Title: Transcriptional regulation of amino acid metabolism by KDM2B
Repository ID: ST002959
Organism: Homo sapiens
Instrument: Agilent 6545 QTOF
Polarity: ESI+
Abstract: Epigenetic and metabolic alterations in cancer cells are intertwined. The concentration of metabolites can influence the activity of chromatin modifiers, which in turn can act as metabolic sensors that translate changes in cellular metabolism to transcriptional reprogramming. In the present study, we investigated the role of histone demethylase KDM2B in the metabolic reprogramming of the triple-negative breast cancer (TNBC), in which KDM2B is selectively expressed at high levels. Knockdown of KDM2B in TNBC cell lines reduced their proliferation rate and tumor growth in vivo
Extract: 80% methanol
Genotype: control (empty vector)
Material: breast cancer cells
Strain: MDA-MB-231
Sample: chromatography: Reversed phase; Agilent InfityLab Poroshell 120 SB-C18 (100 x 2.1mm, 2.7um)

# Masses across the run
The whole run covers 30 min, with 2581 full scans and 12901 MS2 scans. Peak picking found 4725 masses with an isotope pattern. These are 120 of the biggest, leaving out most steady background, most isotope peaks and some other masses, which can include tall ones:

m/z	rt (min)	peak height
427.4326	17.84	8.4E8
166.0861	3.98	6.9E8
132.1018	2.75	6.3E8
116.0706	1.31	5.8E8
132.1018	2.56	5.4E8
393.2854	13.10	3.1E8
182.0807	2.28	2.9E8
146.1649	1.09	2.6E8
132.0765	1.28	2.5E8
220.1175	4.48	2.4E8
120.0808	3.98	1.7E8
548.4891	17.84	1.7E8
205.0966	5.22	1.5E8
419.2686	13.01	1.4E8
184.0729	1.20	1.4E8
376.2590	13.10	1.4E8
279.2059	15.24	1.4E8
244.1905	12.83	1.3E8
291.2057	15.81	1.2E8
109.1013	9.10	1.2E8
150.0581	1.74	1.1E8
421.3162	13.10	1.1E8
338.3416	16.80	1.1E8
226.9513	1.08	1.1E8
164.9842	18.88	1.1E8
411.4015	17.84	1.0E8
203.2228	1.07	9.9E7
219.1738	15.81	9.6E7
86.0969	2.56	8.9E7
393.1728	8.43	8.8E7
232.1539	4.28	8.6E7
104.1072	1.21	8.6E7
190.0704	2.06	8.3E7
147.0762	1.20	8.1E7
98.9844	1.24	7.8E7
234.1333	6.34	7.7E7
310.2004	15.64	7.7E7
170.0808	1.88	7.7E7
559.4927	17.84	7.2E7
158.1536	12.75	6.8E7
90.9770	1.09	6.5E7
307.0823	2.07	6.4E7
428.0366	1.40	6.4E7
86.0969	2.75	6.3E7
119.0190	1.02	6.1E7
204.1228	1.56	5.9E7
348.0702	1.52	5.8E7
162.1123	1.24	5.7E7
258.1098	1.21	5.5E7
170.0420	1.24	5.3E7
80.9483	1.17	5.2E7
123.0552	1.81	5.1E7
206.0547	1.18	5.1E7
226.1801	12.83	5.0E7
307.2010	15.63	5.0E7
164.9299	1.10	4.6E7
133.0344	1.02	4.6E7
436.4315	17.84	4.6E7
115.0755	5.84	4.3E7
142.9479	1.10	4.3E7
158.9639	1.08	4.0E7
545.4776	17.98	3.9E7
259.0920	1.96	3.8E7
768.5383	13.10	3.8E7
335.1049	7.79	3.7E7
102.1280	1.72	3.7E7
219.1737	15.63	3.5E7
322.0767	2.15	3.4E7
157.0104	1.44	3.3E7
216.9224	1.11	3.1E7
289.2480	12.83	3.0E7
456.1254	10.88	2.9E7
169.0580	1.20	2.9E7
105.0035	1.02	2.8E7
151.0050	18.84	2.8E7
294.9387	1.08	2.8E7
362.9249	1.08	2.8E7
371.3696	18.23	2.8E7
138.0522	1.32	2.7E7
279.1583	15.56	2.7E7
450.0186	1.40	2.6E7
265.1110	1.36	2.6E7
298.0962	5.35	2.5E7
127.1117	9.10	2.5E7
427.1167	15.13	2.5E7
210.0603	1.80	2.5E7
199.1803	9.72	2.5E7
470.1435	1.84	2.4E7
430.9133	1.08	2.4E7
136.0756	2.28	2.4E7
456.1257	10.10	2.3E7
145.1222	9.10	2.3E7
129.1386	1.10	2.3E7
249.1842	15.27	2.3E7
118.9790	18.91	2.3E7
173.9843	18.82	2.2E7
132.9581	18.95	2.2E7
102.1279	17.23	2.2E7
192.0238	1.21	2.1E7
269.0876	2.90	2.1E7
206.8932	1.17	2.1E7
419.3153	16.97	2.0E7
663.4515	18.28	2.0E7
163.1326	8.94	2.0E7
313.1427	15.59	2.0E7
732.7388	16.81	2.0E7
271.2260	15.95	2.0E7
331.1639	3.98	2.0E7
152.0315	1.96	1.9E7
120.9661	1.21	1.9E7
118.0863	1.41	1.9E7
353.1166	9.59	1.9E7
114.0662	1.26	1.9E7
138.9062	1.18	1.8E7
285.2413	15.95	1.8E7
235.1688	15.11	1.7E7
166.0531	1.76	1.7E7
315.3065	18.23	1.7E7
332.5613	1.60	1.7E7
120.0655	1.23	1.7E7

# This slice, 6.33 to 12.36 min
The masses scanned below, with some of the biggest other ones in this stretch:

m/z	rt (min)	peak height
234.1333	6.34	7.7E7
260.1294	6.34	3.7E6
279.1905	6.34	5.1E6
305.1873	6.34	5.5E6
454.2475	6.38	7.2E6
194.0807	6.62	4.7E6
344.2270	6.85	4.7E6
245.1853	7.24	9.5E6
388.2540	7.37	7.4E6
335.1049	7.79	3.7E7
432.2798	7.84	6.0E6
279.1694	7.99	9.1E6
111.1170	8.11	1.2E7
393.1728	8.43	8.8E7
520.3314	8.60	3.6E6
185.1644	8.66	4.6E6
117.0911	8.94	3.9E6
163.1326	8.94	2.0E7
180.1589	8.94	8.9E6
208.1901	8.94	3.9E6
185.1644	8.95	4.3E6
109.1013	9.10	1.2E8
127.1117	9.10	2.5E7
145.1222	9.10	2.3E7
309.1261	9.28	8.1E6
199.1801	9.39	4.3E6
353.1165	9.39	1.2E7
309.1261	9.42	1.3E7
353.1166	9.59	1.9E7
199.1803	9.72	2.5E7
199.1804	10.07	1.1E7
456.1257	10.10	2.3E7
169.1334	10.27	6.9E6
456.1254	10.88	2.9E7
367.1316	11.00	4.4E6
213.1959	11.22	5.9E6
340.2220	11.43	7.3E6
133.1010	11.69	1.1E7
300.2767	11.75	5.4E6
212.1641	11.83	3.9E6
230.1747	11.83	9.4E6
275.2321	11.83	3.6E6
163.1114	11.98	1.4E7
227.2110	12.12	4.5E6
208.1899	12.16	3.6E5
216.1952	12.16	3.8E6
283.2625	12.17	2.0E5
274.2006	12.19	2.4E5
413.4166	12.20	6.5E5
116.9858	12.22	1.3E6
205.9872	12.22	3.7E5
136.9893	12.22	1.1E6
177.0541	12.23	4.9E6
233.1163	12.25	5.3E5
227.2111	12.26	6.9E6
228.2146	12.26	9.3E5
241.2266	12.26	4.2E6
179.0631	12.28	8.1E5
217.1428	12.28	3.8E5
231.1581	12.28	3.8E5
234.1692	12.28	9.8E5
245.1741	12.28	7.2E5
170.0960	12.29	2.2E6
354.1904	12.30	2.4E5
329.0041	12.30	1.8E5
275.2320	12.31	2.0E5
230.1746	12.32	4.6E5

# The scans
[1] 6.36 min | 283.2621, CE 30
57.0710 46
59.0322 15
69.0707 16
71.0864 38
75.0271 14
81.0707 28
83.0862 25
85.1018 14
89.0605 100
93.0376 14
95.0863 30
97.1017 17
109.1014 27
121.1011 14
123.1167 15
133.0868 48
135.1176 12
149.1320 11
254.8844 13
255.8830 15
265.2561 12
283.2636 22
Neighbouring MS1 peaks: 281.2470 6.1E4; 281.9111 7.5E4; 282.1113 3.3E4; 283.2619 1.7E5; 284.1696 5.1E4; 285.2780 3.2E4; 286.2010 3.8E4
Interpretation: Ion formula C18H35O2+; adduct and structure open. (p = 1.00).
Peak formulas, by exact mass:
283.2636 C18H35O2+ (precursor)
149.1320 C11H17+
135.1176 C10H15+
123.1167 C9H15+
121.1011 C9H13+
109.1014 C8H13+
97.1017 C7H13+
95.0863 C7H11+
85.1018 C6H13+
83.0862 C6H11+
81.0707 C6H9+
71.0864 C5H11+
69.0707 C5H9+
57.0710 C4H9+

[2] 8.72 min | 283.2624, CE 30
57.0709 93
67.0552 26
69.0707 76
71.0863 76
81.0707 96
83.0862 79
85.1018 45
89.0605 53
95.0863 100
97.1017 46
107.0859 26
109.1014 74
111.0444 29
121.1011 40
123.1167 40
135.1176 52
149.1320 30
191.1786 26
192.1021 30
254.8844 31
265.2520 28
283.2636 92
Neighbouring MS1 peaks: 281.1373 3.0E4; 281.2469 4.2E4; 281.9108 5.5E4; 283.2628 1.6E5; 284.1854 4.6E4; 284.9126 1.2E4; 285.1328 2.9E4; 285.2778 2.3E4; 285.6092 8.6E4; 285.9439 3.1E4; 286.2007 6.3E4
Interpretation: Ion C18H35O2+, likely [M+H]+ of C18H34O2; structure open. (p = 0.77).
Peak formulas, by exact mass:
283.2636 C18H35O2+ (precursor)
149.1320 C11H17+
135.1176 C10H15+
123.1167 C9H15+
121.1011 C9H13+
109.1014 C8H13+
107.0859 C8H11+
97.1017 C7H13+
95.0863 C7H11+
85.1018 C6H13+
83.0862 C6H11+
81.0707 C6H9+
71.0863 C5H11+
69.0707 C5H9+
67.0552 C5H7+
57.0709 C4H9+

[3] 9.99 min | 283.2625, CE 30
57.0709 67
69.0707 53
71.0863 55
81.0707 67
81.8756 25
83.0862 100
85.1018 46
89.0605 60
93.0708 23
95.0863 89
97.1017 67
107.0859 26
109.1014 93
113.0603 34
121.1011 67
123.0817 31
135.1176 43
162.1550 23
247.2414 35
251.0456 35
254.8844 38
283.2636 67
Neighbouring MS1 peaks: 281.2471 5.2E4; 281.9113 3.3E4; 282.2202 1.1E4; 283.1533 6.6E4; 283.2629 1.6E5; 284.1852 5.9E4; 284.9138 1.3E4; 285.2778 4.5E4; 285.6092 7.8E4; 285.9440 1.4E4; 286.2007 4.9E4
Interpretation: Ion formula C18H35O2+; adduct and structure open. (p = 1.00).
Peak formulas, by exact mass:
283.2636 C18H35O2+ (precursor)
135.1176 C10H15+
123.0817 C8H11O+
121.1011 C9H13+
113.0603 C6H9O2+
109.1014 C8H13+
107.0859 C8H11+
97.1017 C7H13+
95.0863 C7H11+
93.0708 C7H9+
85.1018 C6H13+
83.0862 C6H11+
81.0707 C6H9+
71.0863 C5H11+
69.0707 C5H9+
57.0709 C4H9+

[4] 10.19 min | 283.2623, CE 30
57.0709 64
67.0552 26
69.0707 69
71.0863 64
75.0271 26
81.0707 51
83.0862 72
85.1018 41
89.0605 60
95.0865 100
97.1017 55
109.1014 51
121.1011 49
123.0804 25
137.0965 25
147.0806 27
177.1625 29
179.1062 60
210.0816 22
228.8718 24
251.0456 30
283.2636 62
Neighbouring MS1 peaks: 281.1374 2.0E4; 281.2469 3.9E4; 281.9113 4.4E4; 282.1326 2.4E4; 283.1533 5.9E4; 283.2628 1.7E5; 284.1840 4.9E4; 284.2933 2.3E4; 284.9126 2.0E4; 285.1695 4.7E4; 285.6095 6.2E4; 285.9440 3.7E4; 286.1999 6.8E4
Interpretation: Ion formula C18H35O2+; adduct and structure open. (p = 1.00).
Peak formulas, by exact mass:
283.2636 C18H35O2+ (precursor)
137.0965 C9H13O+
123.0804 C8H11O+
121.1011 C9H13+
109.1014 C8H13+
97.1017 C7H13+
95.0865 C7H11+
85.1018 C6H13+
83.0862 C6H11+
81.0707 C6H9+
71.0863 C5H11+
69.0707 C5H9+
67.0552 C5H7+
57.0709 C4H9+

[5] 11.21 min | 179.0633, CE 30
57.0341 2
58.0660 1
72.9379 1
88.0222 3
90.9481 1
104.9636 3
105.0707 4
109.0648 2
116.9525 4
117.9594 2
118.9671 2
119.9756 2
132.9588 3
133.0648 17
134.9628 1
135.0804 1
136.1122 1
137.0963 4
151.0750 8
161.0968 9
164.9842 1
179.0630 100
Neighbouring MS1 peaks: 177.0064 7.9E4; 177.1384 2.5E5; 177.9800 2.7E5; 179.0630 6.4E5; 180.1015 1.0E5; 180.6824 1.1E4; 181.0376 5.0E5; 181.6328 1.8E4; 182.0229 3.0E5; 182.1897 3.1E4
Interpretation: Fragments with one fitting formula: 105.0707 C8H9+. No confident formula. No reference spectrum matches.

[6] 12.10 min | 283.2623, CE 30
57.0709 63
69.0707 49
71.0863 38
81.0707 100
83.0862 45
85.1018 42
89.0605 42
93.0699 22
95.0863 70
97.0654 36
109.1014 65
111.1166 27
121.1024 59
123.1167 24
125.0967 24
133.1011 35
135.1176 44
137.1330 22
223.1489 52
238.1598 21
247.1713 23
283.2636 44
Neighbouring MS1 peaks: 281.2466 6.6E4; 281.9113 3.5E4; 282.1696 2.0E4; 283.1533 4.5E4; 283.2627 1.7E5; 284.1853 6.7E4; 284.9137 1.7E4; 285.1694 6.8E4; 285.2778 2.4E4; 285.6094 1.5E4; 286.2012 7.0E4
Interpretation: Ion C18H35O2+, likely [M+H]+ of C18H34O2; structure open. (p = 0.84).
Peak formulas, by exact mass:
283.2636 C18H35O2+ (precursor)
137.1330 C10H17+
135.1176 C10H15+
133.1011 C10H13+
125.0967 C8H13O+
123.1167 C9H15+
121.1024 C9H13+
111.1166 C8H15+
109.1014 C8H13+
97.0654 C6H9O+
95.0863 C7H11+
93.0699 C7H9+
85.1018 C6H13+
83.0862 C6H11+
81.0707 C6H9+
71.0863 C5H11+
69.0707 C5H9+
57.0709 C4H9+

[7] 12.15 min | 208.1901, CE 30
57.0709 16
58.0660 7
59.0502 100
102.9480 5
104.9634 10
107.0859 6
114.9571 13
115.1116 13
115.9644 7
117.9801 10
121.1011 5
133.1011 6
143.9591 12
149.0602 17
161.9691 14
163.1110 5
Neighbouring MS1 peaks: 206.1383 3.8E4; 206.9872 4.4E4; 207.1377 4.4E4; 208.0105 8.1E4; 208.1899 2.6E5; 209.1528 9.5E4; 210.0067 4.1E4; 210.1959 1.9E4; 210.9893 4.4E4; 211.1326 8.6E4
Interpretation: Ion formula C10H26NO3+; adduct and structure open. Another ion of the same compound would help confirm this. (p = 0.96).
Peak formulas, by exact mass:
115.1116 C7H15O+
107.0859 C8H11+
59.0502 C3H7O+
57.0709 C4H9+

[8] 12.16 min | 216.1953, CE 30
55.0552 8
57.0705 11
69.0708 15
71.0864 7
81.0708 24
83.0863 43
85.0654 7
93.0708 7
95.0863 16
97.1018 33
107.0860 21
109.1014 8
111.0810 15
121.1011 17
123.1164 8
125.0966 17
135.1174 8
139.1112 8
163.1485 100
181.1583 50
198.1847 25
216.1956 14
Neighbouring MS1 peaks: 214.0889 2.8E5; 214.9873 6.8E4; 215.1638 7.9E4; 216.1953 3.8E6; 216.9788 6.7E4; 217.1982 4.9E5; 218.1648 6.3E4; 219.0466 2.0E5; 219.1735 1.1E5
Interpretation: Ion formula C12H26NO2+; adduct and structure open. (p = 1.00).
Peak formulas, by exact mass:
216.1956 C12H26NO2+ (precursor)
163.1485 C12H19+ (loss of 2 H2O + NH3)
135.1174 C10H15+
123.1164 C9H15+
121.1011 C9H13+
111.0810 C7H11O+
109.1014 C8H13+
107.0860 C8H11+
97.1018 C7H13+
95.0863 C7H11+
93.0708 C7H9+
85.0654 C5H9O+
83.0863 C6H11+
81.0708 C6H9+
71.0864 C5H11+
69.0708 C5H9+
57.0705 C4H9+
55.0552 C4H7+

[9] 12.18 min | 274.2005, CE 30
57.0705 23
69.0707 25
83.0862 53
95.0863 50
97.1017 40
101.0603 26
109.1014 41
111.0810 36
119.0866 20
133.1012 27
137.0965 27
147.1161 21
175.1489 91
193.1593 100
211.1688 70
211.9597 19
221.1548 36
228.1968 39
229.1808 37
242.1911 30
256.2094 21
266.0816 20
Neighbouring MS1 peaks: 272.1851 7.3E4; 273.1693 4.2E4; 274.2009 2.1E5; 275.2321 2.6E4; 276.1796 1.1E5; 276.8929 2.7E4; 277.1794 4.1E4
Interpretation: Ion formula C14H28NO4+; adduct and structure open. (p = 1.00).
Peak formulas, by exact mass:
229.1808 C13H25O3+ (loss of CH3NO)
228.1968 C13H26NO2+ (loss of CH2O2)
221.1548 C14H21O2+ (loss of 2 H2O + NH3)
193.1593 C13H21O+
175.1489 C13H19+
137.0965 C9H13O+
133.1012 C10H13+
119.0866 C9H11+
111.0810 C7H11O+
109.1014 C8H13+
101.0603 C5H9O2+
97.1017 C7H13+
95.0863 C7H11+
83.0862 C6H11+
69.0707 C5H9+
57.0705 C4H9+

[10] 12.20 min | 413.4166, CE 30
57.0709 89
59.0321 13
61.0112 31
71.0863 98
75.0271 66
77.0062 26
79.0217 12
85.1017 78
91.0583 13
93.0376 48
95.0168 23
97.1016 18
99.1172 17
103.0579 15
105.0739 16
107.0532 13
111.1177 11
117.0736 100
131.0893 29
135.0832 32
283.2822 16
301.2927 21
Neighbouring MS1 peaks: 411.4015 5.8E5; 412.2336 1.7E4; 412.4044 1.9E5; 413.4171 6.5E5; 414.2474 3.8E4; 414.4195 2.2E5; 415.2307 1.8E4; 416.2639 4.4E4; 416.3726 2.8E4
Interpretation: Fragments with one fitting formula: 111.1177 C8H15+, 99.1172 C7H15+, 97.1016 C7H13+, 85.1017 C6H13+, 71.0863 C5H11+. No confident formula. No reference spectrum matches.

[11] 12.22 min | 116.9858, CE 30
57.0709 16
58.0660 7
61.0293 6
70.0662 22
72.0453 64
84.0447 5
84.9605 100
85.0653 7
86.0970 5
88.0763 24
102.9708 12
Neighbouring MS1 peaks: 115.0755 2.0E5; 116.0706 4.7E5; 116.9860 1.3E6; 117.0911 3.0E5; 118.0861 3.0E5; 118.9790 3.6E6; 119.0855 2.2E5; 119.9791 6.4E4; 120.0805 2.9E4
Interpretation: Mass differences fit CH4O to 84.9605. No confident formula. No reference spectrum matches.

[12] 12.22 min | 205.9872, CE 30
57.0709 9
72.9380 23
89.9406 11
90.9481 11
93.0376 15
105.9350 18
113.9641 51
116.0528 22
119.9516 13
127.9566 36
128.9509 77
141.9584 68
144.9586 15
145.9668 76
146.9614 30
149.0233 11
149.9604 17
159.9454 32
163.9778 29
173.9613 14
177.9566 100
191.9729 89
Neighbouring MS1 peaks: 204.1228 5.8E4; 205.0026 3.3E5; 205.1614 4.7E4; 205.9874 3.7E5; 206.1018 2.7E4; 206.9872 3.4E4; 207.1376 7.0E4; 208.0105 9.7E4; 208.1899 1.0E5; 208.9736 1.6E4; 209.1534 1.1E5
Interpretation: Reads as inorganic or metal-containing ion. (p = 0.80)

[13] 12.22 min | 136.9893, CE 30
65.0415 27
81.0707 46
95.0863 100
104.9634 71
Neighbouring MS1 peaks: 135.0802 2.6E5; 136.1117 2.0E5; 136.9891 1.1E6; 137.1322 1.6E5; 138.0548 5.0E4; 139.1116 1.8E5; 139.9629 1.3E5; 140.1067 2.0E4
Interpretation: Reads as iron adduct ion (FeC2H9O3+). A better scan would help confirm this. (p = 0.93)

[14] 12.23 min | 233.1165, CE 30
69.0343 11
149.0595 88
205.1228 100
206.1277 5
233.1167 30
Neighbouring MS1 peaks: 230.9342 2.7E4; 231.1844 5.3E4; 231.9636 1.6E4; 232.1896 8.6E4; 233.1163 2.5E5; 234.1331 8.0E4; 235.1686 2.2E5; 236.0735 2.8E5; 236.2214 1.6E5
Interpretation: Ion formula C14H17O3+; adduct and structure open. (p = 1.00).
Peak formulas, by exact mass:
233.1167 C14H17O3+ (precursor)
205.1228 C13H17O2+ (loss of CO)
149.0595 C9H9O2+ (loss of C5H8O)
69.0343 C4H5O+

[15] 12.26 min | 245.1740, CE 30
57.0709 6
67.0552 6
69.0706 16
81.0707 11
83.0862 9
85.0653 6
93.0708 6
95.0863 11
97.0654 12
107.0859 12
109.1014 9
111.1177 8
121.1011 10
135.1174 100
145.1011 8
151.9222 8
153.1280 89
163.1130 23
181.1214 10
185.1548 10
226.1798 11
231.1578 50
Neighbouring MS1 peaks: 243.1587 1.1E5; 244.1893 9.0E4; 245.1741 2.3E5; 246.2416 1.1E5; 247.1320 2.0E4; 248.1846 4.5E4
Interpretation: Ion C13H25O4+, likely [M+H]+ of C13H24O4; structure open. (p = 0.98).
Peak formulas, by exact mass:
185.1548 C11H21O2+ (loss of C2H4O2)
163.1130 C11H15O+
153.1280 C10H17O+ (loss of C3H8O3)
145.1011 C11H13+
135.1174 C10H15+
121.1011 C9H13+
111.1177 C8H15+
109.1014 C8H13+
107.0859 C8H11+
97.0654 C6H9O+
95.0863 C7H11+
93.0708 C7H9+
85.0653 C5H9O+
83.0862 C6H11+
81.0707 C6H9+
69.0706 C5H9+
67.0552 C5H7+
57.0709 C4H9+
Chance of each structure for C13H24O4 [M+H]+:
Dimethyl undecanedioate, COC(=O)CCCCCCCCCC(=O)OC: 0.14
12-methoxy-12-oxododecanoic acid, COC(=O)CCCCCCCCCCC(=O)O: 0.04
not listed: 0.82

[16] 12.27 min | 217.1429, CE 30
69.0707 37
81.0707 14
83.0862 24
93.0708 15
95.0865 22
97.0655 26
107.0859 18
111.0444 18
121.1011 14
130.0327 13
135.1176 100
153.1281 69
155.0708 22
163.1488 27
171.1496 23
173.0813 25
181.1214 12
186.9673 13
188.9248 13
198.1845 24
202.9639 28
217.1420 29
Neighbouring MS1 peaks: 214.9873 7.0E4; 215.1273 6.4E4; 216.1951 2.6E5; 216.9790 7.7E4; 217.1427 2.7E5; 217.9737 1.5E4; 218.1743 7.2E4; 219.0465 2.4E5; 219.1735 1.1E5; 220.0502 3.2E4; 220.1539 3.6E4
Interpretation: Ion formula C11H21O4+; adduct and structure open. (p = 1.00).
Peak formulas, by exact mass:
217.1420 C11H21O4+ (precursor)
173.0813 C8H13O4+ (loss of C3H8)
155.0708 C8H11O3+
153.1281 C10H17O+ (loss of CH2O2 + H2O)
135.1176 C10H15+
121.1011 C9H13+
111.0444 C6H7O2+
107.0859 C8H11+
97.0655 C6H9O+
95.0865 C7H11+
93.0708 C7H9+
83.0862 C6H11+
81.0707 C6H9+
69.0707 C5H9+

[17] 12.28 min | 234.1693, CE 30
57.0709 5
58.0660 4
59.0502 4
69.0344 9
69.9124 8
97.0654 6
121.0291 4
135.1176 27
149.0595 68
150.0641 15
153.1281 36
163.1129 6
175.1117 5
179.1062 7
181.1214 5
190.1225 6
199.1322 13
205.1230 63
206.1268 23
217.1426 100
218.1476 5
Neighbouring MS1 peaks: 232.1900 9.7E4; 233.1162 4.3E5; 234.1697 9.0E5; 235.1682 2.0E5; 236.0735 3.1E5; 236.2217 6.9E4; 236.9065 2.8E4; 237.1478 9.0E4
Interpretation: Ion formula C11H24NO4+; adduct and structure open.

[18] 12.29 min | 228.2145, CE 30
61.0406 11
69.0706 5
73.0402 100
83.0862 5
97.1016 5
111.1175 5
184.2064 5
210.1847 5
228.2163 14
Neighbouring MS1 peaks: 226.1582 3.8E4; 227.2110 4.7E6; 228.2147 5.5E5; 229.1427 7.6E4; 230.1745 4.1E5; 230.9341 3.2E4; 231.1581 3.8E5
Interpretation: Ion formula C13H27N2O+; adduct and structure open. What was isolated is the M+1 isotope of that ion. (p = 0.97)

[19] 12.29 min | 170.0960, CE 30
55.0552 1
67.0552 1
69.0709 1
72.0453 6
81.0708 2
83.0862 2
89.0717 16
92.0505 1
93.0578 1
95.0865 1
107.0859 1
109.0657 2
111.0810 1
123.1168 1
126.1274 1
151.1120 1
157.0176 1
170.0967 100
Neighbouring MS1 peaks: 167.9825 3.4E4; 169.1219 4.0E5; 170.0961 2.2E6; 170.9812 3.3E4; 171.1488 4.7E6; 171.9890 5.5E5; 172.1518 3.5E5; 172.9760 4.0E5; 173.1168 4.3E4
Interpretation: Ion formula C12H12N+; adduct and structure open.

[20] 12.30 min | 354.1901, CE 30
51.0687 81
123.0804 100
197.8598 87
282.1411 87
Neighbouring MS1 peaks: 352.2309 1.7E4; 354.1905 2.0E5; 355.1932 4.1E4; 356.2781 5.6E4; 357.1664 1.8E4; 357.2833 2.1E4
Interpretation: Ion formula probably C18H28NO6+.

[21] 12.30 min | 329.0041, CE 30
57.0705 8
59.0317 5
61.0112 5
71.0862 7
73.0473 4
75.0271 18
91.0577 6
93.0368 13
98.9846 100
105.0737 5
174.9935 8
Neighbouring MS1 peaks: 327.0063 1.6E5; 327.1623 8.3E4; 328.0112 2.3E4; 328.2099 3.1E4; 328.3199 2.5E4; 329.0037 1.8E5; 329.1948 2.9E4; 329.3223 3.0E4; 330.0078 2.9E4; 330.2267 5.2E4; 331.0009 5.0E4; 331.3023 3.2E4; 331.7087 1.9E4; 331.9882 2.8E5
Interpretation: Fragments with one fitting formula: 71.0862 C5H11+, 57.0705 C4H9+. No confident formula. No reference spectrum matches.

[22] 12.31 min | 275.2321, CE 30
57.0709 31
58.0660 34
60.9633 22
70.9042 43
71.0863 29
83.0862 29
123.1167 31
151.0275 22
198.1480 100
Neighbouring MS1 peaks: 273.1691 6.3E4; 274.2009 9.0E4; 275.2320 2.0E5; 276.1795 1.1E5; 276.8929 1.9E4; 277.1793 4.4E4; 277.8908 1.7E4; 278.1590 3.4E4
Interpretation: Ion formula probably C14H31N2O3+. A better scan would help confirm this.

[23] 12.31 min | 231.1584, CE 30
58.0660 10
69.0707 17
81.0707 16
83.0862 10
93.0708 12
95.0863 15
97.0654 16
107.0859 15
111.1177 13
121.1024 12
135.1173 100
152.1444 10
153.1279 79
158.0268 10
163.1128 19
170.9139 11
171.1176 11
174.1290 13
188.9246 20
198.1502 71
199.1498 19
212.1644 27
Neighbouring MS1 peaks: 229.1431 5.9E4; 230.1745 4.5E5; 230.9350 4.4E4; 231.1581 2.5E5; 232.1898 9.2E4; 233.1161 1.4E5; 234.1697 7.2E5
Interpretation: [M+H]+ of C12H22O4; probably Dodecanedioic acid, O=C(O)CCCCCCCCCCC(=O)O or a near isomer. (p = 0.75).
Peak formulas, by exact mass:
163.1128 C11H15O+
153.1279 C10H17O+ (loss of C2H6O3)
135.1173 C10H15+
121.1024 C9H13+
111.1177 C8H15+
107.0859 C8H11+
97.0654 C6H9O+
95.0863 C7H11+
93.0708 C7H9+
83.0862 C6H11+
81.0707 C6H9+
69.0707 C5H9+
Chance of each structure for C12H22O4 [M+H]+:
Dodecanedioic acid, O=C(O)CCCCCCCCCCC(=O)O: 0.35
11-methoxy-11-oxoundecanoic acid, COC(=O)CCCCCCCCCC(=O)O: 0.21
not listed: 0.44

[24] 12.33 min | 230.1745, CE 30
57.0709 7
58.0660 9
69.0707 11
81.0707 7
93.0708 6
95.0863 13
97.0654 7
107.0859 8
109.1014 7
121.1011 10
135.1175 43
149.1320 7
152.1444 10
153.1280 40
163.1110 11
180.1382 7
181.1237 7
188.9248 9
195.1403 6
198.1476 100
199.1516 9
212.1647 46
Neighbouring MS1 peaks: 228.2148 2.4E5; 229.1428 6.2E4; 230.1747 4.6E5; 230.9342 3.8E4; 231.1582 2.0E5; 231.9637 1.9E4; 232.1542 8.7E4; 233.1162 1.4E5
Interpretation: Ion formula C12H24NO3+; adduct and structure open. (p = 1.00).
Peak formulas, by exact mass:
212.1647 C12H22NO2+ (loss of H2O)
181.1237 C11H17O2+
180.1382 C11H18NO+
153.1280 C10H17O+ (loss of C2H7NO2)
152.1444 C10H18N+ (loss of C2H6O3)
135.1175 C10H15+
121.1011 C9H13+
109.1014 C8H13+
107.0859 C8H11+
97.0654 C6H9O+
95.0863 C7H11+
93.0708 C7H9+
81.0707 C6H9+
69.0707 C5H9+
57.0709 C4H9+

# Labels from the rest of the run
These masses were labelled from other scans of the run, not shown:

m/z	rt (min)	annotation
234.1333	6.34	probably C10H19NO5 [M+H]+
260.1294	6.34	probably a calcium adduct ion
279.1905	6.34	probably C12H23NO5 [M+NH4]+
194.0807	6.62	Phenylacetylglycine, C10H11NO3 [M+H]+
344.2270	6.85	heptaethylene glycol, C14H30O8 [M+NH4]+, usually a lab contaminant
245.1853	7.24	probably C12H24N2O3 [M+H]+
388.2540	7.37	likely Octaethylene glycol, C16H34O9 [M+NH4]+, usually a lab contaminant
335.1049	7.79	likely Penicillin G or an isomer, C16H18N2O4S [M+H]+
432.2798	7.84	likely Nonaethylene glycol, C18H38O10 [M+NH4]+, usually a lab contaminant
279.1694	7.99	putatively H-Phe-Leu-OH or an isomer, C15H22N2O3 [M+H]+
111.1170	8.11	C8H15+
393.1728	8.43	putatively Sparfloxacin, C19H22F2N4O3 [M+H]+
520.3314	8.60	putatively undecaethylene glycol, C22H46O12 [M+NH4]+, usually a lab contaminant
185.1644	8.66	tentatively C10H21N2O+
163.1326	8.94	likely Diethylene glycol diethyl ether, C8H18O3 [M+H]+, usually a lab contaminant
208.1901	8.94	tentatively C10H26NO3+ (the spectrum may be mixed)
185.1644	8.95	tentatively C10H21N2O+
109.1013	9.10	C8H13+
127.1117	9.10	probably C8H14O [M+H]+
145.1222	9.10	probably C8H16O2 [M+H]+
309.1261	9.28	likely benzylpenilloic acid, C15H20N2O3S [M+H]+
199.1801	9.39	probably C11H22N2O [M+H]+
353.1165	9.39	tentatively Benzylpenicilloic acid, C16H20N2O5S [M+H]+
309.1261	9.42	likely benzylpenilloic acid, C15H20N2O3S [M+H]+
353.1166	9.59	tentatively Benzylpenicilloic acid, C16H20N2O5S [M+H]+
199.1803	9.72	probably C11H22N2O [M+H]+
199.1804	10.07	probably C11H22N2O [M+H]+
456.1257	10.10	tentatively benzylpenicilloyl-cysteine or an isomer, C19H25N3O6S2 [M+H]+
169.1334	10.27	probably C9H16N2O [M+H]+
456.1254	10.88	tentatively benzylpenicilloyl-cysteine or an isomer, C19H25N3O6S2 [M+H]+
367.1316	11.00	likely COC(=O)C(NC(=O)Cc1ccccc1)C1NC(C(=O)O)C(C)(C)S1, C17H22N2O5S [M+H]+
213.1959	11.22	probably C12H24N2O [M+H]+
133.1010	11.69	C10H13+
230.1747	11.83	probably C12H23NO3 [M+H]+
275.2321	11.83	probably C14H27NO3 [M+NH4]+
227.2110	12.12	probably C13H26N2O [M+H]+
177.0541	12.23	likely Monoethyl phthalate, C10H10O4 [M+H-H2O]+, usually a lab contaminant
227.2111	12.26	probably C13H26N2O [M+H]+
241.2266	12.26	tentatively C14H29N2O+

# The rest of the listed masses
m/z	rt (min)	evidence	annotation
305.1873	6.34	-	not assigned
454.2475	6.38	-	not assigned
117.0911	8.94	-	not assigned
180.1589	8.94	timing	probably [M+NH4]+ of the molecule that gives 163.1326 (likely Diethylene glycol diethyl ether), usually a lab contaminant
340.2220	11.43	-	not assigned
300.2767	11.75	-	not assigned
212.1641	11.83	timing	probably [M+H-H2O]+ of the molecule that gives 230.1747 (C12H23NO3)
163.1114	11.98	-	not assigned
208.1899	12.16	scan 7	probably C10H26NO3+
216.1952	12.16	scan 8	C12H26NO2+
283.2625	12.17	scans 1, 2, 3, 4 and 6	probably C18H34O2 [M+H]+
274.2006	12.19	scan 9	C14H28NO4+
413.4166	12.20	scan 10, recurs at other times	not assigned (perhaps background, or a peak's tail)
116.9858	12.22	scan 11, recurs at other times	not assigned (perhaps background, or a peak's tail)
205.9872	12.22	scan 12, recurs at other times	probably an inorganic or metal-containing ion (perhaps background, or a peak's tail)
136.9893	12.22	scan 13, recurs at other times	probably an iron adduct ion (perhaps background, or a peak's tail)
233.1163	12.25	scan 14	C14H17O3+
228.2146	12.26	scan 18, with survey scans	probably an isotope peak of 227.2111
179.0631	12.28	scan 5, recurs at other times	not assigned (perhaps background, or a peak's tail)
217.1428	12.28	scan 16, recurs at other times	C11H21O4+ (perhaps background, or a peak's tail)
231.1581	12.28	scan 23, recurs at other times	likely Dodecanedioic acid or an isomer, C12H22O4 [M+H]+ (perhaps background, or a peak's tail)
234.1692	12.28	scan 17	probably C11H24NO4+
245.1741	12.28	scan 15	probably C13H24O4 [M+H]+
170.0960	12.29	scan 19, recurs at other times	probably C12H12N+ (perhaps background, or a peak's tail)
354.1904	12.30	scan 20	tentatively C18H28NO6+
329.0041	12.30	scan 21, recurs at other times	not assigned (perhaps background, or a peak's tail)
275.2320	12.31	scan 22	tentatively C14H31N2O3+
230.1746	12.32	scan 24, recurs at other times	C12H24NO3+ (perhaps background, or a peak's tail)

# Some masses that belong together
- At 8.94 min, 2 masses probably come from one molecule, likely Diethylene glycol diethyl ether (C8H18O3), usually a lab contaminant: 163.1326 [M+H]+ and 180.1589 [M+NH4]+.
- At 11.83 min, 2 masses probably come from one molecule, C12H23NO3: 230.1747 [M+H]+ and 212.1641 [M+H-H2O]+.